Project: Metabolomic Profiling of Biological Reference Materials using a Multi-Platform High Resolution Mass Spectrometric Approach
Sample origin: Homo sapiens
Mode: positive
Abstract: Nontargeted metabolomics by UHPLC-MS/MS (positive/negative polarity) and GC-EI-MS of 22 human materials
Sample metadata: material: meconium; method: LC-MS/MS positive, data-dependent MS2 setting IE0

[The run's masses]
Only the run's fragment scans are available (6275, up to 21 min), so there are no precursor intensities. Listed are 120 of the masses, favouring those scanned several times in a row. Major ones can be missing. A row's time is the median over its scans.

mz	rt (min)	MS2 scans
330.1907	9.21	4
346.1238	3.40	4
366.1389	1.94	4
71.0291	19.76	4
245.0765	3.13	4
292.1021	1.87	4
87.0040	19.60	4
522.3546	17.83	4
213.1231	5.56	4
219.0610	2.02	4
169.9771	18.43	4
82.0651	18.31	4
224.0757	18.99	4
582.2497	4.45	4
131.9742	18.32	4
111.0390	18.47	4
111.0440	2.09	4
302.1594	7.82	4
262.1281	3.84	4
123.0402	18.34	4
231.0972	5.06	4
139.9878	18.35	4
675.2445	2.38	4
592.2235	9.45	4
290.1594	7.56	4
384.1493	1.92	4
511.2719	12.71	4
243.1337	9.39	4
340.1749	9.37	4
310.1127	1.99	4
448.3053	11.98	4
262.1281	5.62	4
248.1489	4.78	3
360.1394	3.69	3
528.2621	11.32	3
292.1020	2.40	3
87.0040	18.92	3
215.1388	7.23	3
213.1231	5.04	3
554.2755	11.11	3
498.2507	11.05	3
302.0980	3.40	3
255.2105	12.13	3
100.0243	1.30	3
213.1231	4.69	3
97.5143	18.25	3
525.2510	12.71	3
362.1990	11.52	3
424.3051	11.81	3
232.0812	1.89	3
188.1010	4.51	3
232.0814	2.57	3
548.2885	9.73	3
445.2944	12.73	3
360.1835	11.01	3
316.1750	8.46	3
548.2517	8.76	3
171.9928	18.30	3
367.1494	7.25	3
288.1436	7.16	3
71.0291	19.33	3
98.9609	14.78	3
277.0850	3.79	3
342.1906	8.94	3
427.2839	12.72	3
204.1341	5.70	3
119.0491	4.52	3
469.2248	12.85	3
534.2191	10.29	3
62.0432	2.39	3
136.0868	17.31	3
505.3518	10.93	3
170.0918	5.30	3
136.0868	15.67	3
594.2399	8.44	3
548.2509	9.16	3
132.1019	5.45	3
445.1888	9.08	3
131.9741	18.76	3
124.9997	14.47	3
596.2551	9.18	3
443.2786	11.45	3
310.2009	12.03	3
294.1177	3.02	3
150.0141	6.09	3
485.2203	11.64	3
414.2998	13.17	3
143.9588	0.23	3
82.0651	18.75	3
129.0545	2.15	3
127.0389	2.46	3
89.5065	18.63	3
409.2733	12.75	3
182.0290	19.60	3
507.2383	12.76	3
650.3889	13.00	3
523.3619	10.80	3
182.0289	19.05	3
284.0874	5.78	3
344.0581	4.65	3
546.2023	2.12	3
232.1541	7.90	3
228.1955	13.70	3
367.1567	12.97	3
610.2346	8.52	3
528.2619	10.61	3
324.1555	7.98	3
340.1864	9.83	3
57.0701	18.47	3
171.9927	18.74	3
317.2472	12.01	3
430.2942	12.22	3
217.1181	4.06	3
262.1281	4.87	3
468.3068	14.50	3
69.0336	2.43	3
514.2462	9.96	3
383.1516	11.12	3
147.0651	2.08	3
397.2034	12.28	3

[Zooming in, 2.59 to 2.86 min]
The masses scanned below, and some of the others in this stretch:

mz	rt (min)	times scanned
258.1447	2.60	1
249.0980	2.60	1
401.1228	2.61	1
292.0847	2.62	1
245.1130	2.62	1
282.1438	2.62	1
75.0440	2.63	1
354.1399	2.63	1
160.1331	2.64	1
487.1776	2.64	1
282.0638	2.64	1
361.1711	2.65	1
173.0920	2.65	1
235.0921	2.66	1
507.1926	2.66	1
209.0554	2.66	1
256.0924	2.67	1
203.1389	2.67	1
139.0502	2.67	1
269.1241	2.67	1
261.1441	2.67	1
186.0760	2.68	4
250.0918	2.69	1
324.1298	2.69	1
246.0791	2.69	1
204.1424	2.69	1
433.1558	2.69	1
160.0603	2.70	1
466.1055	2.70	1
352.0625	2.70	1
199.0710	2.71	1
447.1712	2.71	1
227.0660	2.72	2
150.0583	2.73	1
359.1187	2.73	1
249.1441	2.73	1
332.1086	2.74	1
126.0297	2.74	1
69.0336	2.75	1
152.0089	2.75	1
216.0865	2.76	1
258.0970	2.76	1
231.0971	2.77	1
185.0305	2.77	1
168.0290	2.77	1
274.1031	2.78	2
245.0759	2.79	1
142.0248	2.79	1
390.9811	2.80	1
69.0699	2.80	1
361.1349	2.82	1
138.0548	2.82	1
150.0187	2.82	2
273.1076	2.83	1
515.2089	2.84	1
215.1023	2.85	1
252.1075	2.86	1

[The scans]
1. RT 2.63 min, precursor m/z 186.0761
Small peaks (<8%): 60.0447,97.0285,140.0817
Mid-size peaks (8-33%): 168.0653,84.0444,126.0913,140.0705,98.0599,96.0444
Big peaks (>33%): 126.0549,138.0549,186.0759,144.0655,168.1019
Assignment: Ion formula C8H12NO4+; adduct and structure open. Class: Organooxygen compounds.
Annotated peaks: 60.0447 C2H6NO+ (loss of C6H6O3); 84.0444 C4H6NO+ (loss of C4H6O3); 96.0444 C5H6NO+ (loss of C3H6O3); 97.0285 C5H5O2+ (loss of C3H7NO2); 98.0599 C5H8NO+ (loss of C3H4O3); 126.0549 C6H8NO2+ (loss of C2H4O2); 138.0549 C7H8NO2+ (loss of CH4O2); 140.0705 C7H10NO2+ (loss of CH2O2); 144.0655 C6H10NO3+ (loss of C2H2O); 168.0653 C8H10NO3+ (loss of H2O); 186.0759 C8H12NO4+ (precursor)

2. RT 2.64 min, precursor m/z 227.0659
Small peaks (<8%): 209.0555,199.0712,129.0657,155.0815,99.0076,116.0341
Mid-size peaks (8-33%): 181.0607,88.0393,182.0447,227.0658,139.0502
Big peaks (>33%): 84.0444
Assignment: Ion formula C9H11N2O5+; adduct and structure open.
Annotated peaks: 84.0444 C4H6NO+ (loss of C5H5NO4); 88.0393 C3H6NO2+ (loss of C6H5NO3); 129.0657 C5H9N2O2+ (loss of C4H2O3); 139.0502 C6H7N2O2+ (loss of C3H4O3); 181.0607 C8H9N2O3+ (loss of CH2O2); 182.0447 C8H8NO4+ (loss of CH3NO); 199.0712 C8H11N2O4+ (loss of CO); 209.0555 C9H9N2O4+ (loss of H2O); 227.0658 C9H11N2O5+ (precursor)

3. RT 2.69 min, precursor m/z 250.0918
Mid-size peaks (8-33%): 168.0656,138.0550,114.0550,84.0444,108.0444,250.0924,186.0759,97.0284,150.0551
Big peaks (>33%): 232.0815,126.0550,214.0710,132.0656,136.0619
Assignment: C9H16NO7+; most likely C9H15NO7 as [M+H]+. No structure assigned.
Annotated peaks: 84.0444 C4H6NO+ (loss of C5H10O6); 97.0284 C5H5O2+ (loss of C4H11NO5); 108.0444 C6H6NO+; 114.0550 C5H8NO2+ (loss of C4H8O5); 126.0550 C6H8NO2+ (loss of C3H8O5); 132.0656 C5H10NO3+ (loss of C4H6O4); 138.0550 C7H8NO2+; 150.0551 C8H8NO2+; 168.0656 C8H10NO3+; 186.0759 C8H12NO4+ (loss of CH2O2 + H2O); 214.0710 C9H12NO5+ (loss of 2 H2O); 232.0815 C9H14NO6+ (loss of H2O); 250.0924 C9H16NO7+ (precursor)

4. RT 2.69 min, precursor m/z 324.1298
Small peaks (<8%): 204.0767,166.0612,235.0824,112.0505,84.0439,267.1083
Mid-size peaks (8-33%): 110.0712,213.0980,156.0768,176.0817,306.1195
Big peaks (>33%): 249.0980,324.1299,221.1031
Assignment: [M+H]+ of C13H17N5O5; a weak lead is Anorexigenic peptide, O=C(O)CNC(=O)C(Cc1cnc[nH]1)NC(=O)C1CCC(=O)N1 or something close to it.
Annotated peaks: 110.0712 C5H8N3+; 156.0768 C6H10N3O2+ (loss of C7H8N2O3); 166.0612 C7H8N3O2+ (loss of C6H10N2O3); 176.0817 C9H10N3O+ (loss of C4H8N2O4); 204.0767 C10H10N3O2+ (loss of C3H8N2O3); 213.0980 C8H13N4O3+ (loss of C5H5NO2); 221.1031 C10H13N4O2+ (loss of C3H5NO3); 235.0824 C10H11N4O3+ (loss of C3H7NO2); 249.0980 C11H13N4O3+ (loss of C2H5NO2); 306.1195 C13H16N5O4+ (loss of H2O); 324.1299 C13H18N5O5+ (precursor)

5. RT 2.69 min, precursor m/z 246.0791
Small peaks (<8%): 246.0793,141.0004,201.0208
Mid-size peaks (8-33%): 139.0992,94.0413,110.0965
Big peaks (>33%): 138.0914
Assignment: C10H16NO4S+; most likely C10H15NO4S as [M+H]+. No structure assigned.
Annotated peaks: 94.0413 C6H6O+•; 110.0965 C7H12N+ (loss of C3H4O4S); 138.0914 C8H12NO+ (loss of C2H4O3S); 141.0004 C6H5O2S+ (loss of C4H11NO2); 246.0793 C10H16NO4S+ (precursor)

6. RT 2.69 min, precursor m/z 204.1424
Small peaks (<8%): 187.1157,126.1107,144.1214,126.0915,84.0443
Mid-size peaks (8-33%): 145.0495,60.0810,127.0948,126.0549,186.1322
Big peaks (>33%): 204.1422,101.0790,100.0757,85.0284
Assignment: Ion formula C9H19N2O3+; adduct and structure open. What was isolated is the M+1 isotope of that ion.

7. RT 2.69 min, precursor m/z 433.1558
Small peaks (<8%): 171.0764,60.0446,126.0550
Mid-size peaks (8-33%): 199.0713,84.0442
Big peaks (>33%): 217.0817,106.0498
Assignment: C16H25N4O10+; most likely C8H12N2O5 as [2M+H]+. No structure assigned. Class: Carboxylic acids and derivatives. Another ion of the same compound would help confirm this.
Annotated peaks: 84.0442 C4H6NO+; 106.0498 C3H8NO3+; 171.0764 C7H11N2O3+; 199.0713 C8H11N2O4+; 217.0817 C8H13N2O5+

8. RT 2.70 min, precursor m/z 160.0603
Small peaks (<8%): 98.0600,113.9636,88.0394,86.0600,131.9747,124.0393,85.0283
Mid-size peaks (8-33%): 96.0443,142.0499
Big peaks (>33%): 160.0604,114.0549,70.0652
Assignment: Ion formula C6H10NO4+; adduct and structure open.
Annotated peaks: 70.0652 C4H8N+ (loss of C2H2O4); 86.0600 C4H8NO+ (loss of C2H2O3); 88.0394 C3H6NO2+ (loss of C3H4O2); 96.0443 C5H6NO+ (loss of CH2O2 + H2O); 98.0600 C5H8NO+ (loss of CH2O3); 114.0549 C5H8NO2+ (loss of CH2O2); 142.0499 C6H8NO3+ (loss of H2O); 160.0604 C6H10NO4+ (precursor)

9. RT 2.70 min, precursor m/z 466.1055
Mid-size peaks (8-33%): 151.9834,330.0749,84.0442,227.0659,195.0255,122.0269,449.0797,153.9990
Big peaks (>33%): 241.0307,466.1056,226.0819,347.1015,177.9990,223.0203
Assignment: Mass differences fit NH3 to 449.0797. By mass alone: 84.0442 C4H6NO+.

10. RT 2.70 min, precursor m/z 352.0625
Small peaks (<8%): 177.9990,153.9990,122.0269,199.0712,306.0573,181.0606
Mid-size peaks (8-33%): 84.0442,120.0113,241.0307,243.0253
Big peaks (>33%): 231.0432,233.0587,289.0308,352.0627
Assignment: C11H18N3O6S2+; most likely C11H17N3O6S2 as [M+H]+. No structure assigned.
Annotated peaks: 84.0442 C4H6NO+; 120.0113 C3H6NO2S+; 122.0269 C3H8NO2S+; 153.9990 C3H8NO2S2+ (loss of C8H10N2O4); 177.9990 C5H8NO2S2+ (loss of C6H10N2O4); 199.0712 C8H11N2O4+ (loss of C3H7NO2S2); 231.0432 C8H11N2O4S+ (loss of C3H7NO2S); 233.0587 C8H13N2O4S+ (loss of C3H5NO2S); 241.0307 C6H13N2O4S2+ (loss of C5H5NO2); 243.0253 C9H11N2O2S2+ (loss of C2H7NO4); 289.0308 C10H13N2O4S2+ (loss of CH5NO2); 306.0573 C10H16N3O4S2+ (loss of CH2O2); 352.0627 C11H18N3O6S2+ (precursor)

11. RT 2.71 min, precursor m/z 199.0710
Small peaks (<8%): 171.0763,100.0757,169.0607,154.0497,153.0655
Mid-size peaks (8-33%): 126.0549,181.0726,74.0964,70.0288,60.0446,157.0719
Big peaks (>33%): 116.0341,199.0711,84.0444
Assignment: Elutes with scan 7, and the two masses fit one molecule, C8H12N2O5, as [2M+H]+ there and [M+H-H2O]+ here. That would make the ion C8H11N2O4+.
Annotated peaks: 60.0446 C2H6NO+ (loss of C6H5NO3); 70.0288 C3H4NO+ (loss of C5H7NO3); 84.0444 C4H6NO+ (loss of C4H5NO3); 100.0757 C5H10NO+ (loss of C3HNO3); 116.0341 C4H6NO3+ (loss of C4H5NO); 126.0549 C6H8NO2+ (loss of C2H3NO2); 169.0607 C7H9N2O3+ (loss of CH2O); 171.0763 C7H11N2O3+ (loss of CO); 199.0711 C8H11N2O4+ (precursor)

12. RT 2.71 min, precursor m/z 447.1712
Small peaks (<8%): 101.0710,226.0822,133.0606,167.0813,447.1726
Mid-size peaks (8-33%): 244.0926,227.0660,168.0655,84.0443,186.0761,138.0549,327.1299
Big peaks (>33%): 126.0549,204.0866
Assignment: Ion formula C17H27N4O10+; adduct and structure open.
Annotated peaks: 84.0443 C4H6NO+; 101.0710 C4H9N2O+; 126.0549 C6H8NO2+; 133.0606 C4H9N2O3+; 138.0549 C7H8NO2+; 167.0813 C8H11N2O2+; 168.0655 C8H10NO3+; 186.0761 C8H12NO4+; 204.0866 C8H14NO5+; 226.0822 C9H12N3O4+; 227.0660 C9H11N2O5+; 244.0926 C9H14N3O5+; 327.1299 C13H19N4O6+ (loss of C4H8O4); 447.1726 C17H27N4O10+ (precursor)

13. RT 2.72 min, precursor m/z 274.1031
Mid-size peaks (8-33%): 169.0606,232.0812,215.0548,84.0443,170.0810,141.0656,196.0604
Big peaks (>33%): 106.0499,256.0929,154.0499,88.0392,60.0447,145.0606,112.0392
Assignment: C10H16N3O6+; most likely C10H15N3O6 as [M+H]+. No structure assigned.
Annotated peaks: 60.0447 C2H6NO+; 84.0443 C4H6NO+ (loss of C6H10N2O5); 88.0392 C3H6NO2+ (loss of C7H10N2O4); 106.0499 C3H8NO3+ (loss of C7H8N2O3); 112.0392 C5H6NO2+ (loss of C5H10N2O4); 141.0656 C6H9N2O2+ (loss of C4H7NO4); 145.0606 C5H9N2O3+ (loss of C5H7NO3); 154.0499 C7H8NO3+ (loss of C3H8N2O3); 169.0606 C7H9N2O3+ (loss of C3H7NO3); 170.0810 C8H12NO3+ (loss of C2H4N2O3); 196.0604 C9H10NO4+ (loss of CH6N2O2); 215.0548 C9H11O6+ (loss of CH5N3); 232.0812 C9H14NO6+ (loss of CH2N2); 256.0929 C10H14N3O5+ (loss of H2O)
Chance of each structure for C10H15N3O6 [M+H]+: O=C(CNC(=O)C1CCC(=O)N1)NC(CO)C(=O)O (in silico) 0.05; C=CC(=O)NCC(=O)NCC(=O)NC(CO)C(=O)O 0.05; not listed 0.90

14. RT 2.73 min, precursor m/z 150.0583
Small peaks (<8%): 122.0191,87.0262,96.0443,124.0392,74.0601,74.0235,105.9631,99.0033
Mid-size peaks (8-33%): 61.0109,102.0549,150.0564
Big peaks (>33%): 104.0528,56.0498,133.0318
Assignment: [M+H]+, C5H11NO2S, CSCCC(N)C(=O)O, Methionine [level 2]. Class: Organic acids and derivatives / Carboxylic acids and derivatives.
Annotated peaks: 56.0498 C3H6N+ (loss of C2H6O2S); 61.0109 C2H5S+ (loss of C3H7NO2); 74.0235 C2H4NO2+ (loss of C3H8S); 74.0601 C3H8NO+ (loss of C2H4OS); 87.0262 C4H7S+ (loss of CH5NO2); 102.0549 C4H8NO2+ (loss of CH4S); 104.0528 C4H10NS+ (loss of CH2O2); 133.0318 C5H9O2S+ (loss of NH3)

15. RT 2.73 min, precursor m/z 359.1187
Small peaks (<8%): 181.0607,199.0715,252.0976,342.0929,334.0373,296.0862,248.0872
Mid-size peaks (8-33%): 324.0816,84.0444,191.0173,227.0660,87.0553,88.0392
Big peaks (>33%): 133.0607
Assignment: C13H19N4O8+; most likely C13H18N4O8 as [M+H]+. No structure assigned.
Annotated peaks: 84.0444 C4H6NO+; 87.0553 C3H7N2O+; 88.0392 C3H6NO2+; 133.0607 C4H9N2O3+; 181.0607 C8H9N2O3+ (loss of C5H10N2O5); 191.0173 C4H5N3O6+•; 199.0715 C8H11N2O4+ (loss of C5H8N2O4); 227.0660 C9H11N2O5+ (loss of C4H8N2O3); 248.0872 C8H14N3O6+ (loss of C5H5NO2); 252.0976 C11H14N3O4+ (loss of C2H5NO4); 324.0816 C13H14N3O7+ (loss of H2O + NH3); 342.0929 C13H16N3O8+ (loss of NH3)
Chance of each structure for C13H18N4O8 [M+H]+: NC(=O)CC(NC(=O)C(CC(=O)O)NC(=O)C1CCC(=O)N1)C(=O)O (in silico) 0.19; not listed 0.81

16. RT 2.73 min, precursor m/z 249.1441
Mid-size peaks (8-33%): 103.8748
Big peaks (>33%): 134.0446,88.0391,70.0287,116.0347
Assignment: C10H21N2O5+; most likely C10H20N2O5 as [M+H]+. No structure assigned. Class: Carboxylic acids and derivatives. This scan alone may not settle the call.
Annotated peaks: 70.0287 C3H4NO+ (loss of C7H17NO4); 88.0391 C3H6NO2+ (loss of C7H15NO3); 116.0347 C4H6NO3+ (loss of C6H15NO2); 134.0446 C4H8NO4+ (loss of C6H13NO)

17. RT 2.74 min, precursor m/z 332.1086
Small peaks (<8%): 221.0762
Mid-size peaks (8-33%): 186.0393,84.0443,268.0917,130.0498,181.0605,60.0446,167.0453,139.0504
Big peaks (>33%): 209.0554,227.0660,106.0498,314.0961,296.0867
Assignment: C12H18N3O8+; most likely C12H17N3O8 as [M+H]+. No structure assigned.
Annotated peaks: 60.0446 C2H6NO+; 84.0443 C4H6NO+; 106.0498 C3H8NO3+; 130.0498 C5H8NO3+; 139.0504 C6H7N2O2+ (loss of C6H11NO6); 167.0453 C7H7N2O3+ (loss of C5H11NO5); 181.0605 C8H9N2O3+ (loss of C4H9NO5); 186.0393 C7H8NO5+ (loss of C5H10N2O3); 209.0554 C9H9N2O4+ (loss of C3H9NO4); 221.0762 C7H13N2O6+ (loss of C5H5NO2); 227.0660 C9H11N2O5+ (loss of C3H7NO3); 268.0917 C11H14N3O5+ (loss of CH2O2 + H2O); 296.0867 C12H14N3O6+ (loss of 2 H2O)
Chance of each structure: Glu-Asp-Ser, NC(CCC(=O)O)C(=O)NC(CC(=O)O)C(=O)NC(CO)C(=O)O as [M+H-H2O]+ 0.08; O=C(O)CC(NC(=O)C1CCC(=O)N1)C(=O)NC(CO)C(=O)O as [M+H]+ (in silico) 0.05; not listed 0.87

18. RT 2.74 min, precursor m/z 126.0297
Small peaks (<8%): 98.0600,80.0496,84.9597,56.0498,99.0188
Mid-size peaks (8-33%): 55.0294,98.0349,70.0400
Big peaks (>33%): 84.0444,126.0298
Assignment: Ion formula C4H4N3O2+; adduct and structure open. This scan alone may not settle the call.

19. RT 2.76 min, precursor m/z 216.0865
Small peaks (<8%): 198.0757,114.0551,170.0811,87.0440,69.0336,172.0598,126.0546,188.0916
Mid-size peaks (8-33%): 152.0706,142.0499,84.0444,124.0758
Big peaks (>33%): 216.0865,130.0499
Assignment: C9H14NO5+; most likely C9H13NO5 as [M+H]+. No structure assigned. Class: Carboxylic acids and derivatives.
Annotated peaks: 69.0336 C4H5O+ (loss of C5H9NO4); 84.0444 C4H6NO+ (loss of C5H8O4); 87.0440 C4H7O2+ (loss of C5H7NO3); 114.0551 C5H8NO2+ (loss of C4H6O3); 124.0758 C7H10NO+ (loss of C2H4O4); 130.0499 C5H8NO3+ (loss of C4H6O2); 142.0499 C6H8NO3+ (loss of C3H6O2); 152.0706 C8H10NO2+ (loss of CH2O2 + H2O); 170.0811 C8H12NO3+ (loss of CH2O2); 198.0757 C9H12NO4+ (loss of H2O); 216.0865 C9H14NO5+ (precursor)

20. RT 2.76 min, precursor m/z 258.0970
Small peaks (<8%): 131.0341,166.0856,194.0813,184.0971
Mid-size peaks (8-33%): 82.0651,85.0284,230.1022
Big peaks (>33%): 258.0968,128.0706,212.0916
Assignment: C11H16NO6+; most likely C11H15NO6 as [M+H]+. No structure assigned. Class: Carboxylic acids and derivatives.
Annotated peaks: 82.0651 C5H8N+ (loss of C6H8O6); 85.0284 C4H5O2+ (loss of C7H11NO4); 128.0706 C6H10NO2+ (loss of C5H6O4); 131.0341 C5H7O4+ (loss of C6H9NO2); 212.0916 C10H14NO4+ (loss of CH2O2); 230.1022 C10H16NO5+ (loss of CO); 258.0968 C11H16NO6+ (precursor)
Chance of each structure for C11H15NO6 [M+H]+: 2-(2,7-dioxoazepan-1-yl)pentanedioic acid, O=C(O)CCC(C(=O)O)N1C(=O)CCCCC1=O 0.44; 2-(4-methyl-2,6-dioxopiperidin-1-yl)pentanedioic acid, CC1CC(=O)N(C(CCC(=O)O)C(=O)O)C(=O)C1 0.08; not listed 0.48

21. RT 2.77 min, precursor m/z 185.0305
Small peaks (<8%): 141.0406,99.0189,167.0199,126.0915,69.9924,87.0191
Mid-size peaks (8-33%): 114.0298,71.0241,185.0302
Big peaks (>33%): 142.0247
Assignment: C5H5N4O4+; most likely C5H4N4O4 as [M+H]+. No structure assigned. Class: Imidazopyrimidines.
Annotated peaks: 71.0241 C2H3N2O+ (loss of C3H2N2O3); 99.0189 C3H3N2O2+ (loss of C2H2N2O2); 114.0298 C3H4N3O2+ (loss of C2HNO2); 141.0406 C4H5N4O2+ (loss of CO2); 142.0247 C4H4N3O3+ (loss of HNCO); 185.0302 C5H5N4O4+ (precursor)
Chance of each structure for C5H4N4O4 [M+H]+: 5-Hydroxyisourate, O=C1N=C(O)C2(O)NC(O)=NC2=N1 0.36; 1,3,6,8-Tetraazaspiro[4.4]nonane-2,4,7,9-tetrone, O=C1NC(=O)C2(N1)NC(=O)NC2=O 0.22; 4-hydroxy-3,9-dihydropurine-2,6,8-trione, O=C1N=C2C(=O)NC(=O)NC2(O)N1 0.10; O=C1NC(=O)C23NC(=O)NC2(N1)O3 0.07; 8,8-dihydroxy-3H-purine-2,6-dione, O=c1[nH]c(=O)c2c([nH]1)=NC(O)(O)N=2 0.07; not listed 0.18

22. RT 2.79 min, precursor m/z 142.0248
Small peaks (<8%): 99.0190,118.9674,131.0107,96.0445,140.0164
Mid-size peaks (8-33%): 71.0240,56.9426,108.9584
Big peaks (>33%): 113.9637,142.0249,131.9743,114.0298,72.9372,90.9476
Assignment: Ion formula C4H4N3O3+; adduct and structure open. Possibly formed in the source. Much of the strong signal is not assigned to this ion.

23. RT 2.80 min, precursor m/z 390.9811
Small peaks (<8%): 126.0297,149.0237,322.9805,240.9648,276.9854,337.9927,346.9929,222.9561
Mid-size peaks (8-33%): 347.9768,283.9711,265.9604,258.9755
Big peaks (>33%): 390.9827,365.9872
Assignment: Likely inorganic or metal-containing ion.

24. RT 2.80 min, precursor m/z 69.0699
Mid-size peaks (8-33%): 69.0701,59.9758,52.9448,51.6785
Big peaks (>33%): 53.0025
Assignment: Tentative composition C5H9+.

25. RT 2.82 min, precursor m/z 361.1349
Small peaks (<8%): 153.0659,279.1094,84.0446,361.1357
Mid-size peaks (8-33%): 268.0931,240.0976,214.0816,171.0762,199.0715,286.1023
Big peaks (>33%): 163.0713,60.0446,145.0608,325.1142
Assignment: C13H21N4O8+; most likely C13H20N4O8 as [M+H]+. No structure assigned. Class: Polypeptides.
Annotated peaks: 60.0446 C2H6NO+; 84.0446 C4H6NO+; 145.0608 C5H9N2O3+; 153.0659 C7H9N2O2+; 163.0713 C5H11N2O4+ (loss of C8H10N2O4); 171.0762 C7H11N2O3+ (loss of C6H10N2O5); 199.0715 C8H11N2O4+ (loss of C5H10N2O4); 214.0816 C8H12N3O4+ (loss of C5H9NO4); 240.0976 C10H14N3O4+ (loss of C3H7NO4); 268.0931 C11H14N3O5+ (loss of C2H7NO3); 279.1094 C12H15N4O4+; 286.1023 C11H16N3O6+ (loss of C2H5NO2); 325.1142 C13H17N4O6+ (loss of 2 H2O); 361.1357 C13H21N4O8+ (precursor)
Chance of each structure: O=C(O)CNC(=O)C(CO)NC(=O)C(CO)NC(=O)C1CCC(=O)N1 as [M+H]+ (in silico) 0.21; NC(CCC(=O)O)C(=O)NC(CO)C(=O)NC(CO)C(=O)NCC(=O)O as [M+H-H2O]+ (in silico) 0.03; not listed 0.76

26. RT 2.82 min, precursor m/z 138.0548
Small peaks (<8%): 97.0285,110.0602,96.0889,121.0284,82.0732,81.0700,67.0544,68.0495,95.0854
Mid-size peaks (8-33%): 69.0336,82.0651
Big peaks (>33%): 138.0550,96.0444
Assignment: Ion formula C7H8NO2+; adduct and structure open. Possibly formed in the source.
Annotated peaks: 69.0336 C4H5O+ (loss of C3H3NO); 82.0651 C5H8N+ (loss of C2O2); 96.0444 C5H6NO+ (loss of C2H2O); 97.0285 C5H5O2+ (loss of C2H3N); 110.0602 C6H8NO+ (loss of CO); 138.0550 C7H8NO2+ (precursor)

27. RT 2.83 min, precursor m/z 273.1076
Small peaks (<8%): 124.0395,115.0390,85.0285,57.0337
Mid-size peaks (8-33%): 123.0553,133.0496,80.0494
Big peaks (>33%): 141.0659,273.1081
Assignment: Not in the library, but it fragments like 5-Methoxyuridine (COc1cn(C2OC(CO)C(O)C2O)c(=O)[nH]c1=O) offset by -1.9793 = +CH2 -O. Ion C11H17N2O6+, neutral C11H16N2O6. Treat the relationship as a lead only.
Annotated peaks: 57.0337 C3H5O+; 85.0285 C4H5O2+ (loss of C7H12N2O4); 115.0390 C5H7O3+ (loss of C6H10N2O3); 124.0395 C6H6NO2+ (loss of C5H11NO4); 133.0496 C5H9O4+ (loss of C6H8N2O2); 141.0659 C6H9N2O2+ (loss of C5H8O4); 273.1081 C11H17N2O6+ (precursor)

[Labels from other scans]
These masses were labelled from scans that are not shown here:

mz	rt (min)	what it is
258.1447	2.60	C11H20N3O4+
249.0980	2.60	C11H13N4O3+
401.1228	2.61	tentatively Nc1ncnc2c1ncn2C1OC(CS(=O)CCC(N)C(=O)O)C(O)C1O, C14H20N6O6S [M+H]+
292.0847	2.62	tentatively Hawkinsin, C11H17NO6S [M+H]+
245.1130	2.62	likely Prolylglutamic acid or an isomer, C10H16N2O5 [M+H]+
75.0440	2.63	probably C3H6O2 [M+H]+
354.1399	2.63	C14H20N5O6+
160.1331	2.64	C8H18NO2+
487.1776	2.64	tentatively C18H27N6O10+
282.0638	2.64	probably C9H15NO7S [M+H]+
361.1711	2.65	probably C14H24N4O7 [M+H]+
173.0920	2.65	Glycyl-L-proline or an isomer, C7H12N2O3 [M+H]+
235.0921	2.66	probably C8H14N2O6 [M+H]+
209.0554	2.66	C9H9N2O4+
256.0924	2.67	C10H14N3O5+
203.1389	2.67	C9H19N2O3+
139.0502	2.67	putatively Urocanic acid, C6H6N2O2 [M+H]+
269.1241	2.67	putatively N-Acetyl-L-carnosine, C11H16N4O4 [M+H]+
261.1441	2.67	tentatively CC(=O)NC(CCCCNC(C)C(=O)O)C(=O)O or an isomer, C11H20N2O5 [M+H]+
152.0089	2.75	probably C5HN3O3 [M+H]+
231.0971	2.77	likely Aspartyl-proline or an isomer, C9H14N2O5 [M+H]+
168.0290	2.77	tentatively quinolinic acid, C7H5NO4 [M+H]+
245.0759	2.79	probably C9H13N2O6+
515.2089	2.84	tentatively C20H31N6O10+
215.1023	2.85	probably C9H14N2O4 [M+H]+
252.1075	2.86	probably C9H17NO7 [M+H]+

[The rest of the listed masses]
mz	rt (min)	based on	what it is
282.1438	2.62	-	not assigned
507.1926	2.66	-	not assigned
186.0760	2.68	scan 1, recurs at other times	C8H12NO4+ (perhaps background, or a peak's tail)
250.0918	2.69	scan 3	probably C9H15NO7 [M+H]+
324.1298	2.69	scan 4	tentatively Anorexigenic peptide or an isomer, C13H17N5O5 [M+H]+
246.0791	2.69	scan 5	probably C10H15NO4S [M+H]+
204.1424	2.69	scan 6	perhaps an isotope peak of C9H19N2O3+
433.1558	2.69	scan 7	probably C8H12N2O5 [2M+H]+
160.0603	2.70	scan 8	C6H10NO4+
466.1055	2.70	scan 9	not assigned
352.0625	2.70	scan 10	probably C11H17N3O6S2 [M+H]+
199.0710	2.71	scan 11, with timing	probably [M+H-H2O]+ of the molecule that gives 433.1558 (C8H12N2O5)
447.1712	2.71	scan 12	C17H27N4O10+
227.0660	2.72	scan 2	C9H11N2O5+
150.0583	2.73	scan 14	putatively Methionine, C5H11NO2S [M+H]+
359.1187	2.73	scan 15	probably C13H18N4O8 [M+H]+
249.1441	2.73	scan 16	probably C10H20N2O5 [M+H]+
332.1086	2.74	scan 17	probably C12H17N3O8 [M+H]+
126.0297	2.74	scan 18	probably C4H4N3O2+
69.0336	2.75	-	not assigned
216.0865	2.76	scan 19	probably C9H13NO5 [M+H]+
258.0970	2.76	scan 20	probably C11H15NO6 [M+H]+
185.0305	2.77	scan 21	probably C5H4N4O4 [M+H]+
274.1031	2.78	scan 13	probably C10H15N3O6 [M+H]+
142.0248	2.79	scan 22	probably C4H4N3O3+ (the spectrum may be mixed)
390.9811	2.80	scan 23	probably an inorganic or metal-containing ion
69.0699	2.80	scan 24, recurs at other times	tentatively C5H9+ (perhaps background, or a peak's tail)
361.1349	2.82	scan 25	probably C13H20N4O8 [M+H]+
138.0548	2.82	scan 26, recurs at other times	C7H8NO2+ (perhaps background, or a peak's tail)
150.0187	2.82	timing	probably [M+H-H2O]+ of the molecule that gives 168.0290 (tentatively quinolinic acid)
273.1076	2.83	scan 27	C11H17N2O6+

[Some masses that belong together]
- At 2.69 min, 2 masses probably come from one molecule, C8H12N2O5: 433.1558 [2M+H]+ and 199.0710 [M+H-H2O]+.
- At 2.77 min, 2 masses probably come from one molecule, tentatively quinolinic acid (C7H5NO4): 168.0290 [M+H]+ and 150.0187 [M+H-H2O]+.